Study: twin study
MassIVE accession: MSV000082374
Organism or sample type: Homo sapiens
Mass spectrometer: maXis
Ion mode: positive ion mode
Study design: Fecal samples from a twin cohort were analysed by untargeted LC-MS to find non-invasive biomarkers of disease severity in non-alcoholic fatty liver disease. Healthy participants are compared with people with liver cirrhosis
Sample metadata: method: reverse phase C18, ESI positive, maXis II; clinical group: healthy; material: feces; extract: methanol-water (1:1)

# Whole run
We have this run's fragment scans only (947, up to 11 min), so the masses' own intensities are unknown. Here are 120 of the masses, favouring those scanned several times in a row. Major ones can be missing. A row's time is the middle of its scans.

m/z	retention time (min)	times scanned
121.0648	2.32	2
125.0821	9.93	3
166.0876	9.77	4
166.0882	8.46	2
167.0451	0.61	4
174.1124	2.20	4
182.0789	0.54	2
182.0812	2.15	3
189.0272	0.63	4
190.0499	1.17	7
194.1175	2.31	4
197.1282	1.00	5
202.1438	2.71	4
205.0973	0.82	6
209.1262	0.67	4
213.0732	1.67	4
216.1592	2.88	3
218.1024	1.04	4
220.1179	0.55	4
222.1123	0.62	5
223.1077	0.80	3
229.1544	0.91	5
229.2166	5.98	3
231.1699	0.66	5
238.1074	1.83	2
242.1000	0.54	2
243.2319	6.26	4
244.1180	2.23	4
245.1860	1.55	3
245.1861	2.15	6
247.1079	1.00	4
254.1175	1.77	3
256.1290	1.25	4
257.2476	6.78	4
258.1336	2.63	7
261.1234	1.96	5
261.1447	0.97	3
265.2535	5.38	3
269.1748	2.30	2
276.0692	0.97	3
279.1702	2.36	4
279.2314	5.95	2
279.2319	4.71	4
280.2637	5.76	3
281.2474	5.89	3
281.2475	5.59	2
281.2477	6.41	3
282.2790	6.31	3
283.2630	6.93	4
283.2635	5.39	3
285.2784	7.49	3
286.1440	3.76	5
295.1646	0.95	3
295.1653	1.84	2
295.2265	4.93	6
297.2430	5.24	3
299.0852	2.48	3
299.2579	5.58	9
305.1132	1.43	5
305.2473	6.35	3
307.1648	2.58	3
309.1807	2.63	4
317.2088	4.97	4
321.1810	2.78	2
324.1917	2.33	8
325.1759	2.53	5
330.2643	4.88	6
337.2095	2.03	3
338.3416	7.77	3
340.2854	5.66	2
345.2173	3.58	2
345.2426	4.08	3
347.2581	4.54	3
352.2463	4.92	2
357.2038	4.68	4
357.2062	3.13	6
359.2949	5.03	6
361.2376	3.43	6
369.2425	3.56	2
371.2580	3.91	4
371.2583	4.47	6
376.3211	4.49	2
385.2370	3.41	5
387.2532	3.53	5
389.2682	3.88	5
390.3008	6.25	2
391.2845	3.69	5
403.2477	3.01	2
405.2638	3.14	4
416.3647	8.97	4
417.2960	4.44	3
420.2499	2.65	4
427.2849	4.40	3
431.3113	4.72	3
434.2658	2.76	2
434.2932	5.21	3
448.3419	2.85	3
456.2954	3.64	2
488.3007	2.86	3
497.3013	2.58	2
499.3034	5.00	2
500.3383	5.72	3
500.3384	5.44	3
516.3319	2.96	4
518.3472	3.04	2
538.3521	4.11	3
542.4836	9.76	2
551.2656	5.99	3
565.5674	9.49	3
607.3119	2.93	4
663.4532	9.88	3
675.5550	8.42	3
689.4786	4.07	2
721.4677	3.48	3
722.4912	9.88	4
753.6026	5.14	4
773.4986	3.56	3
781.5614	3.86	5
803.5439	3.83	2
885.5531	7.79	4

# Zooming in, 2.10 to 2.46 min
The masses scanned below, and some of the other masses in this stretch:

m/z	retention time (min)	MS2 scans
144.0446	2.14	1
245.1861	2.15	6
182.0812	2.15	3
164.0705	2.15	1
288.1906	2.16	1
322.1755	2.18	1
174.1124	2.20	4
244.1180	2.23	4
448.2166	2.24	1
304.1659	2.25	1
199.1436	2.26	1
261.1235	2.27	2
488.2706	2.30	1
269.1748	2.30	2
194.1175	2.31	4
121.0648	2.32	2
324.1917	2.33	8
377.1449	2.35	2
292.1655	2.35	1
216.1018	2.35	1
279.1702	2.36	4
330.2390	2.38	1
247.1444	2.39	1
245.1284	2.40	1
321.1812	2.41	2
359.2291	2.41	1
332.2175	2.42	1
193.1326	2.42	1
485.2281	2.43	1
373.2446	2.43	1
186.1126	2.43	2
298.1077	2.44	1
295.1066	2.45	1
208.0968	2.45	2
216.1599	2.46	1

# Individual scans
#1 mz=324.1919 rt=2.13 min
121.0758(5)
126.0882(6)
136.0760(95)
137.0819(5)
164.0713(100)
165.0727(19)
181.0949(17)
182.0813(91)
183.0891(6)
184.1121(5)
Tentative composition C16H26N3O4+. Confidence 0.76.
Peak formulas, by exact mass: m/z 184.1121 C13H14N+; m/z 182.0813 C9H12NO3+; m/z 164.0713 C9H10NO2+; m/z 136.0760 C8H10NO+; m/z 121.0758 C7H9N2+

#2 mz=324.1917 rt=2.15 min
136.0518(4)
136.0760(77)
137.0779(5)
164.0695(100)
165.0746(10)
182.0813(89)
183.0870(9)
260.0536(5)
Tentative composition C16H26N3O4+. A better scan would help confirm this. Confidence 0.70.
Peak formulas, by exact mass: m/z 182.0813 C9H12NO3+; m/z 164.0695 C9H10NO2+; m/z 136.0760 C8H10NO+

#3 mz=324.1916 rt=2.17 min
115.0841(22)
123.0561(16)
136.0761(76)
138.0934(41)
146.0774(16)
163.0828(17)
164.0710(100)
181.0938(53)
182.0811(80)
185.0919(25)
Ion C16H26N3O4+, likely [M+H]+ of C16H25N3O4; structure open. Confidence 0.71.
Peak formulas, by exact mass: m/z 185.0919 C8H13N2O3+; m/z 182.0811 C9H12NO3+; m/z 164.0710 C9H10NO2+; m/z 136.0761 C8H10NO+; m/z 123.0561 C6H7N2O+

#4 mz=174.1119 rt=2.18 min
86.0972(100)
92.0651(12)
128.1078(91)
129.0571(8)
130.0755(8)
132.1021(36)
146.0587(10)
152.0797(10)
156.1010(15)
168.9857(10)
Ion C8H16NO3+, likely [M+H]+ of C8H15NO3; structure open. A better scan would help confirm this. Confidence 0.79.
Peak formulas, by exact mass: m/z 156.1010 C8H14NO2+ loss of H2O; m/z 132.1021 C6H14NO2+ loss of C2H2O; m/z 128.1078 C7H14NO+ loss of CH2O2; m/z 86.0972 C5H12N+ loss of C3H4O3
Structure candidates for C8H15NO3 [M+H]+, most likely first: N-acetyl-l-leucine, CC(=O)NC(CC(C)C)C(=O)O (0.42); other (0.58)

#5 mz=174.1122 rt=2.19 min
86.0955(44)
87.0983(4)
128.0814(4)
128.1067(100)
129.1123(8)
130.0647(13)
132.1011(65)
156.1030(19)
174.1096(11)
Ion C8H16NO3+, likely [M+H]+ of C8H15NO3; structure open. A better scan would help confirm this. Confidence 0.92.
Peak formulas, by exact mass: m/z 132.1011 C6H14NO2+ loss of C2H2O; m/z 128.1067 C7H14NO+ loss of CH2O2; m/z 86.0955 C5H12N+ loss of C3H4O3
Structure candidates for C8H15NO3 [M+H]+, most likely first: N-acetyl-l-leucine, CC(=O)NC(CC(C)C)C(=O)O (0.46); N-Acetyl-allo-isoleucine, CCC(C)C(NC(C)=O)C(=O)O (0.09); N-acetyl-d-norleucine, CCCCC(NC(C)=O)C(=O)O (0.03); other (0.42)

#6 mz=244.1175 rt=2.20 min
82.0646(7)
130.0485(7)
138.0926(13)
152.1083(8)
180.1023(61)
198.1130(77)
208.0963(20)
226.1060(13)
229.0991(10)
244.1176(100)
Ion C11H18NO5+, likely [M+H]+ of C11H17NO5; structure open. Confidence 0.84.
Peak formulas, by exact mass: m/z 244.1176 C11H18NO5+ (precursor); m/z 226.1060 C11H16NO4+ loss of H2O; m/z 208.0963 C11H14NO3+ loss of 2 H2O; m/z 198.1130 C10H16NO3+ loss of CH2O2; m/z 180.1023 C10H14NO2+ loss of CH2O2 + H2O; m/z 82.0646 C5H8N+

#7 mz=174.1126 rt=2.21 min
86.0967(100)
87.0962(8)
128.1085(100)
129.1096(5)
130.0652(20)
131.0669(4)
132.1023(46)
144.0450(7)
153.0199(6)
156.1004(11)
Ion C8H16NO3+, likely [M+H]+ of C8H15NO3; structure open. A better scan would help confirm this. Confidence 0.92.
Peak formulas, by exact mass: m/z 132.1023 C6H14NO2+ loss of C2H2O; m/z 86.0967 C5H12N+ loss of C3H4O3
Structure candidates for C8H15NO3 [M+H]+, most likely first: N-acetyl-l-leucine, CC(=O)NC(CC(C)C)C(=O)O (0.19); N-Acetyl-allo-isoleucine, CCC(C)C(NC(C)=O)C(=O)O (0.04); other (0.77)

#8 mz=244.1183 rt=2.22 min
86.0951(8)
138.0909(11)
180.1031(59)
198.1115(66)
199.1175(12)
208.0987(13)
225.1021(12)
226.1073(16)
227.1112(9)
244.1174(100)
Tentative composition C11H18NO5+. A better scan would help confirm this.

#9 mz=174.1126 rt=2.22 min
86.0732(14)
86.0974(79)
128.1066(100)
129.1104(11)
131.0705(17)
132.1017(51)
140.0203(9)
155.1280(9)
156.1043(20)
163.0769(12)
Ion C8H16NO3+, likely [M+H]+ of C8H15NO3; structure open. A better scan would help confirm this. Confidence 0.92.
Peak formulas, by exact mass: m/z 132.1017 C6H14NO2+ loss of C2H2O; m/z 131.0705 C6H11O3+ loss of C2H5N; m/z 128.1066 C7H14NO+ loss of CH2O2
Structure candidates for C8H15NO3 [M+H]+, most likely first: N-acetyl-l-leucine, CC(=O)NC(CC(C)C)C(=O)O (0.19); N-Acetyl-allo-isoleucine, CCC(C)C(NC(C)=O)C(=O)O (0.04); other (0.77)

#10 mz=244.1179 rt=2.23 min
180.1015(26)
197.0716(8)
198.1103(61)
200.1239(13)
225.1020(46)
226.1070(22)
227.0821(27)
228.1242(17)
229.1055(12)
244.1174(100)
Tentative composition C11H18NO5+.

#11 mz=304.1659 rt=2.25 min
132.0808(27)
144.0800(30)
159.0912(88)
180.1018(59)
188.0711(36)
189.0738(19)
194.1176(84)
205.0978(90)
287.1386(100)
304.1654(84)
[M+H]+ of C16H21N3O3; a weak lead is tryptophylvaline, CC(C)C(NC(=O)C(N)Cc1c[nH]c2ccccc12)C(=O)O or something close to it. Confidence 0.52. Likely class: Carboxylic acids and derivatives.
Peak formulas, by exact mass: m/z 304.1654 C16H22N3O3+ (precursor); m/z 287.1386 C16H19N2O3+ loss of NH3; m/z 205.0978 C11H13N2O2+ loss of C5H9NO; m/z 194.1176 C11H16NO2+; m/z 188.0711 C11H10NO2+; m/z 180.1018 C10H14NO2+; m/z 159.0912 C10H11N2+; m/z 144.0800 C10H10N+; m/z 132.0808 C9H10N+

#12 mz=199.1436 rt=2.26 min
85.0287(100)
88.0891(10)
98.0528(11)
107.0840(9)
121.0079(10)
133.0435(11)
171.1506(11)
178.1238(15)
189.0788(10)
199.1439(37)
Low-mass fragments fit 85.0287 C4H5O2+. Formula: undetermined. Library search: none.

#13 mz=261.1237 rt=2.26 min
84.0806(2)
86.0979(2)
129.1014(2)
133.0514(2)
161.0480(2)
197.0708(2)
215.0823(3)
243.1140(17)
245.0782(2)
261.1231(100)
Ion C14H17N2O3+, likely [M+H]+ of C14H16N2O3; structure open.

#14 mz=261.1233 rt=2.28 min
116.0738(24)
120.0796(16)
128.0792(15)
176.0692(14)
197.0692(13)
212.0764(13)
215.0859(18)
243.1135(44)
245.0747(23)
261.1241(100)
Ion C14H17N2O3+, likely [M+H]+ of C14H16N2O3; structure open.

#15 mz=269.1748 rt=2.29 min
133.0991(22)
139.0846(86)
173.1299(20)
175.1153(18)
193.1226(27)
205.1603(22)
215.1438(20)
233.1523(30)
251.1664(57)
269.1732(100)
Tentative composition C15H25O4+.

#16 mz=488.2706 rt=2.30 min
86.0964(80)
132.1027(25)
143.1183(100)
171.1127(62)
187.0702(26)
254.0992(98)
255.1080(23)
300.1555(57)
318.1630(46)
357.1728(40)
Tentative composition C21H38N5O8+. Confidence 0.53.
Peak formulas, by exact mass: m/z 318.1630 C8H24N5O8+; m/z 300.1555 C13H22N3O5+; m/z 171.1127 C8H15N2O2+; m/z 143.1183 C7H15N2O+; m/z 132.1027 C6H14NO2+; m/z 86.0964 C5H12N+

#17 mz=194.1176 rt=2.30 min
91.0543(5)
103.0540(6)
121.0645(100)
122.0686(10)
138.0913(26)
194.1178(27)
Composition C11H16NO2+; not identified further. Confidence 1.00.
Peak formulas, by exact mass: m/z 194.1178 C11H16NO2+ (precursor); m/z 138.0913 C8H12NO+ loss of C3H4O; m/z 121.0645 C8H9O+ loss of C3H7NO; m/z 103.0540 C8H7+ loss of C3H9NO2; m/z 91.0543 C7H7+

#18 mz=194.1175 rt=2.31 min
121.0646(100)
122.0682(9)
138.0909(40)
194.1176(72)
Ion C11H16NO2+, likely [M+H]+ of C11H15NO2; structure open. Confidence 0.97.
Peak formulas, by exact mass: m/z 194.1176 C11H16NO2+ (precursor); m/z 138.0909 C8H12NO+ loss of C3H4O; m/z 121.0646 C8H9O+ loss of C3H7NO
Structure candidates for C11H15NO2 [M+H]+, most likely first: N-[2-(4-hydroxyphenyl)ethyl]propanamide, CCC(=O)NCCc1ccc(O)cc1 (0.48); other (0.52)

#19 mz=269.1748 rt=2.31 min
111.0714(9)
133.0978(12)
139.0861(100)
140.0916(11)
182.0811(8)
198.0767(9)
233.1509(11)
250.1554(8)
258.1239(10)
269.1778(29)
Composition C15H25O4+; not identified further. A better scan would help confirm this. Some main peaks are unassigned, so the spectrum may be mixed.

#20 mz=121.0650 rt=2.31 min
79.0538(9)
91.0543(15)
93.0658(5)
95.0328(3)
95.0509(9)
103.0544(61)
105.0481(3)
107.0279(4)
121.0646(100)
Composition C8H9O+; not identified further. Confidence 1.00.
Peak formulas, by exact mass: m/z 121.0646 C8H9O+ (precursor); m/z 103.0544 C8H7+ loss of H2O; m/z 91.0543 C7H7+ loss of CH2O; m/z 79.0538 C6H7+ loss of C2H2O

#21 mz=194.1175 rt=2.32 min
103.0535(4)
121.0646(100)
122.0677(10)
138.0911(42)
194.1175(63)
Composition C11H16NO2+; not identified further. Confidence 1.00.
Peak formulas, by exact mass: m/z 194.1175 C11H16NO2+ (precursor); m/z 138.0911 C8H12NO+ loss of C3H4O; m/z 121.0646 C8H9O+ loss of C3H7NO; m/z 103.0535 C8H7+ loss of C3H9NO2

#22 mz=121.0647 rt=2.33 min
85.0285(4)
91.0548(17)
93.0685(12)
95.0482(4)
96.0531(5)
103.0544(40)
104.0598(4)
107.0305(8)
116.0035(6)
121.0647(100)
Composition C8H9O+; not identified further. A better scan would help confirm this. Confidence 0.98.
Peak formulas, by exact mass: m/z 121.0647 C8H9O+ (precursor); m/z 103.0544 C8H7+ loss of H2O; m/z 95.0482 C6H7O+ loss of C2H2; m/z 91.0548 C7H7+ loss of CH2O

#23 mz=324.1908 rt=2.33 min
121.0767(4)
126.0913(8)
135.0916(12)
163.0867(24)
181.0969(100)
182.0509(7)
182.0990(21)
Tentative composition C16H26N3O4+. A better scan would help confirm this. Confidence 0.71.
Peak formulas, by exact mass: m/z 181.0969 C9H13N2O2+; m/z 163.0867 C9H11N2O+; m/z 135.0916 C8H11N2+; m/z 126.0913 C7H12NO+; m/z 121.0767 C7H9N2+

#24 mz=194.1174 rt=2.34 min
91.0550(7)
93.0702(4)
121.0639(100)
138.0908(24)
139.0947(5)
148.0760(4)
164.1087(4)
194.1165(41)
Composition C11H16NO2+; not identified further. Confidence 1.00.
Peak formulas, by exact mass: m/z 194.1165 C11H16NO2+ (precursor); m/z 148.0760 C9H10NO+ loss of C2H6O; m/z 138.0908 C8H12NO+ loss of C3H4O; m/z 121.0639 C8H9O+ loss of C3H7NO; m/z 93.0702 C7H9+; m/z 91.0550 C7H7+

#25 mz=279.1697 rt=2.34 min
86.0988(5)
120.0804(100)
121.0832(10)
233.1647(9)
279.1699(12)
[M+H]+ of C15H22N2O3; a weak lead is H-Ile-Phe, CCC(C)C(N)C(=O)NC(Cc1ccccc1)C(=O)O or something close to it. A better scan would help confirm this. Confidence 0.69.
Peak formulas, by exact mass: m/z 279.1699 C15H23N2O3+ (precursor); m/z 233.1647 C14H21N2O+ loss of CH2O2; m/z 120.0804 C8H10N+
Structure candidates for C15H22N2O3 [M+H]+, most likely first: H-Ile-Phe, CCC(C)C(N)C(=O)NC(Cc1ccccc1)C(=O)O (0.26); H-Leu-Phe-OH, CC(C)CC(N)C(=O)NC(Cc1ccccc1)C(=O)O (0.16); other (0.58)

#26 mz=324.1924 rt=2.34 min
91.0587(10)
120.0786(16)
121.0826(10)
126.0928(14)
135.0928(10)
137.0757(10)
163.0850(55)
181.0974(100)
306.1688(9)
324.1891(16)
Tentative composition C16H26N3O4+. A better scan would help confirm this. Confidence 0.73.
Peak formulas, by exact mass: m/z 324.1891 C16H26N3O4+ (precursor); m/z 181.0974 C9H13N2O2+

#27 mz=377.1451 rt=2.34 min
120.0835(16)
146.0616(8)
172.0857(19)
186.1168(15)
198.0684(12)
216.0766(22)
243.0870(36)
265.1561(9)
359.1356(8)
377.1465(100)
Tentatively Riboflavin, Cc1cc2nc3c(=O)[nH]c(=O)nc-3n(CC(O)C(O)C(O)CO)c2cc1C (C17H20N4O6, [M+H]+). Confidence 0.56. Likely class: Pteridines and derivatives.
Peak formulas, by exact mass: m/z 377.1465 C17H21N4O6+ (precursor); m/z 359.1356 C17H19N4O5+ loss of H2O; m/z 216.0766 C11H10N3O2+; m/z 198.0684 C13H10O2+•
Structure candidates for C17H20N4O6 [M+H]+, most likely first: Riboflavin, Cc1cc2nc3c(=O)[nH]c(=O)nc-3n(CC(O)C(O)C(O)CO)c2cc1C (0.56); Cc1ccc2c(nc3c(=O)[nH]c(=O)nc-3n2CC(O)C(O)C(O)CO)c1C (0.14); Cc1ccc2nc3c(=O)[nH]c(=O)nc-3n(CC(O)C(O)C(O)CO)c2c1C (0.03); other (0.27)

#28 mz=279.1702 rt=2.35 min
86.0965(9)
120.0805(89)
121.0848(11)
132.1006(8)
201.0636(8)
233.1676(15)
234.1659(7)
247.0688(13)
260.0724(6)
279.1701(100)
Ion C15H23N2O3+, likely [M+H]+ of C15H22N2O3; structure open. Confidence 0.95.
Peak formulas, by exact mass: m/z 279.1701 C15H23N2O3+ (precursor); m/z 120.0805 C8H10N+; m/z 86.0965 C5H12N+

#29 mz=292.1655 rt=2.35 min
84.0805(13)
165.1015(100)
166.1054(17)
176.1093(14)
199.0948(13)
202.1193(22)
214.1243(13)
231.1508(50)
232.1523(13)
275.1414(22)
Ion C15H22N3O3+, likely [M+H]+ of C15H21N3O3; structure open. Confidence 0.83.
Peak formulas, by exact mass: m/z 202.1193 C8H16N3O3+ loss of C7H6; m/z 199.0948 C8H13N3O3+•; m/z 165.1015 C9H13N2O+; m/z 84.0805 C5H10N+

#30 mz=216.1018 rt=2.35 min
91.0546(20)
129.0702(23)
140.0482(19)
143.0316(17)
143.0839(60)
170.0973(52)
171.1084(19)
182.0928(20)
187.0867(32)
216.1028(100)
Tentative composition C13H14NO2+. Some main peaks are unassigned, so the spectrum may be mixed.

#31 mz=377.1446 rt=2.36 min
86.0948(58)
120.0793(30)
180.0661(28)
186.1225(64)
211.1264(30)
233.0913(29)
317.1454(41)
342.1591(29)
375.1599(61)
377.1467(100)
Composition C17H21N4O6+; not identified further. A better scan would help confirm this.

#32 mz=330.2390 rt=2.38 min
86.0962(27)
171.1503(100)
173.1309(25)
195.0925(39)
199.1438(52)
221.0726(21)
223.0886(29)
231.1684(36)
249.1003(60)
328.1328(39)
Tentative composition C16H32N3O4+. A better scan would help confirm this. Some main peaks are unassigned, so the spectrum may be mixed.

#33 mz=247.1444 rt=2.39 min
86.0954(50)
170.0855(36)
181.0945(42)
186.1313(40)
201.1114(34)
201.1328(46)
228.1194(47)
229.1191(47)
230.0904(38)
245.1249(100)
Tentative composition C14H19N2O2+. The call may need more than this one scan.

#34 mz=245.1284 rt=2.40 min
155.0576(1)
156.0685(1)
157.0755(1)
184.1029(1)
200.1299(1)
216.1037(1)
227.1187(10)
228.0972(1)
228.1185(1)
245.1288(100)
Ion C14H17N2O2+, likely [M+H]+ of C14H16N2O2; structure open. Confidence 0.85.
Peak formulas, by exact mass: m/z 245.1288 C14H17N2O2+ (precursor); m/z 227.1187 C14H15N2O+ loss of H2O; m/z 157.0755 C10H9N2+ loss of C4H8O2; m/z 156.0685 C10H8N2+•

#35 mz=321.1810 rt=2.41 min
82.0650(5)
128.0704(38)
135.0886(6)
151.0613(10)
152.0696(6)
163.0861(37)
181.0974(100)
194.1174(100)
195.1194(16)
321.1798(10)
Formula candidates: C17H25N2O4+ 0.58. Under C17H25N2O4+: peaks explained: 194.1174 C11H16NO2+, 181.0974 C9H13N2O2+, 163.0861 C9H11N2O+, 152.0696 C8H10NO2+, 128.0704 C6H10NO2+, 82.0650 C5H8N+. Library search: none.

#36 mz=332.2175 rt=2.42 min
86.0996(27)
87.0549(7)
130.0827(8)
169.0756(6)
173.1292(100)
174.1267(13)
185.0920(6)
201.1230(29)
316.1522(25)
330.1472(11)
Tentative composition C15H30N3O5+. Confidence 0.58.
Peak formulas, by exact mass: m/z 201.1230 C9H17N2O3+; m/z 185.0920 C8H13N2O3+; m/z 174.1267 C12H16N+; m/z 173.1292 C8H17N2O2+; m/z 169.0756 C11H9N2+; m/z 87.0549 C3H7N2O+
Structure candidates for C15H29N3O5 [M+H]+, most likely first: Ser-Leu-Leu, CC(C)CC(NC(=O)C(CC(C)C)NC(=O)C(N)CO)C(=O)O (0.19); Ser-Ile-Ile, CCC(C)C(NC(=O)C(NC(=O)C(N)CO)C(C)CC)C(=O)O (0.10); Ser-Ile-Leu, CCC(C)C(NC(=O)C(N)CO)C(=O)NC(CC(C)C)C(=O)O (0.07); Thr-Val-Ile, CCC(C)C(NC(=O)C(NC(=O)C(N)C(C)O)C(C)C)C(=O)O (0.06); Thr-Val-Leu, CC(C)CC(NC(=O)C(NC(=O)C(N)C(C)O)C(C)C)C(=O)O (0.05); other (0.53)

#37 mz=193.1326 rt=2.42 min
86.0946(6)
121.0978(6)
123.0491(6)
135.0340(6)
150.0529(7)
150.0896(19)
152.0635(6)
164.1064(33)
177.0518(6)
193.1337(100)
Formula: undetermined. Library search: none.

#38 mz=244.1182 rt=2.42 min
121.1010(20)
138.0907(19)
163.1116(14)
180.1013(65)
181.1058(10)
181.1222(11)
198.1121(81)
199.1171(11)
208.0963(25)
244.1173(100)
Ion C11H18NO5+, likely [M+H]+ of C11H17NO5; structure open. Confidence 0.70. Likely class: Carboxylic acids and derivatives.
Peak formulas, by exact mass: m/z 244.1173 C11H18NO5+ (precursor); m/z 208.0963 C11H14NO3+ loss of 2 H2O; m/z 198.1121 C10H16NO3+ loss of CH2O2; m/z 180.1013 C10H14NO2+ loss of CH2O2 + H2O; m/z 138.0907 C8H12NO+; m/z 121.1010 C9H13+

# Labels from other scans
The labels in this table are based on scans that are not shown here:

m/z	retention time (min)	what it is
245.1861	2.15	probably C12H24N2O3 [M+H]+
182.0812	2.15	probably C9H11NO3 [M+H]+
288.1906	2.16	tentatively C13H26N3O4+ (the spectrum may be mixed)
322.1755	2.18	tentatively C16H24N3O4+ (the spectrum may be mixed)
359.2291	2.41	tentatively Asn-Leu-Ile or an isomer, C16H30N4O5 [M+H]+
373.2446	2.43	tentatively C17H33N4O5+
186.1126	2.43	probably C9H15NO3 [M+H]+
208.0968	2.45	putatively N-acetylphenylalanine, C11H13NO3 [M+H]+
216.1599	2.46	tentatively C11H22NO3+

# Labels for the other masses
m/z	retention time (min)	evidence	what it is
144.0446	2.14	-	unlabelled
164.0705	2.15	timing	probably [M+H-H2O]+ of the molecule that gives 182.0812 (C9H11NO3)
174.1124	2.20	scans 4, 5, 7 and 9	probably C8H15NO3 [M+H]+
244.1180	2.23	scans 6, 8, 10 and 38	probably C11H17NO5 [M+H]+
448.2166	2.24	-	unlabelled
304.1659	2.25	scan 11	tentatively tryptophylvaline or an isomer, C16H21N3O3 [M+H]+
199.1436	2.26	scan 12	unlabelled
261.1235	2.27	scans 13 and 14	probably C14H16N2O3 [M+H]+
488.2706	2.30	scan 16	tentatively C21H38N5O8+
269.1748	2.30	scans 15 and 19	tentatively C15H25O4+
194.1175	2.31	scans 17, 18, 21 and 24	probably C11H15NO2 [M+H]+
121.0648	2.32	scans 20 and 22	C8H9O+
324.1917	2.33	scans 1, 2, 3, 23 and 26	probably C16H25N3O4 [M+H]+
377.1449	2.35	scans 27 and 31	tentatively Riboflavin, C17H20N4O6 [M+H]+
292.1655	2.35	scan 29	probably C15H21N3O3 [M+H]+
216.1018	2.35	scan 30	tentatively C13H14NO2+ (the spectrum may be mixed)
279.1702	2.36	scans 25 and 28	tentatively H-Ile-Phe or an isomer, C15H22N2O3 [M+H]+
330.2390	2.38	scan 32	tentatively C16H32N3O4+ (the spectrum may be mixed)
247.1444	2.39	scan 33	tentatively C14H19N2O2+
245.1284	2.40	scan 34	probably C14H16N2O2 [M+H]+
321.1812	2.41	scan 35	unlabelled
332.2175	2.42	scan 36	tentatively C15H30N3O5+
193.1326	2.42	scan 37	unlabelled
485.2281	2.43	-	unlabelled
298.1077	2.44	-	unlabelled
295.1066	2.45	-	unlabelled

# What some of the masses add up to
- At 2.15 min, 2 masses probably come from one molecule, C9H11NO3: 182.0812 [M+H]+ and 164.0705 [M+H-H2O]+.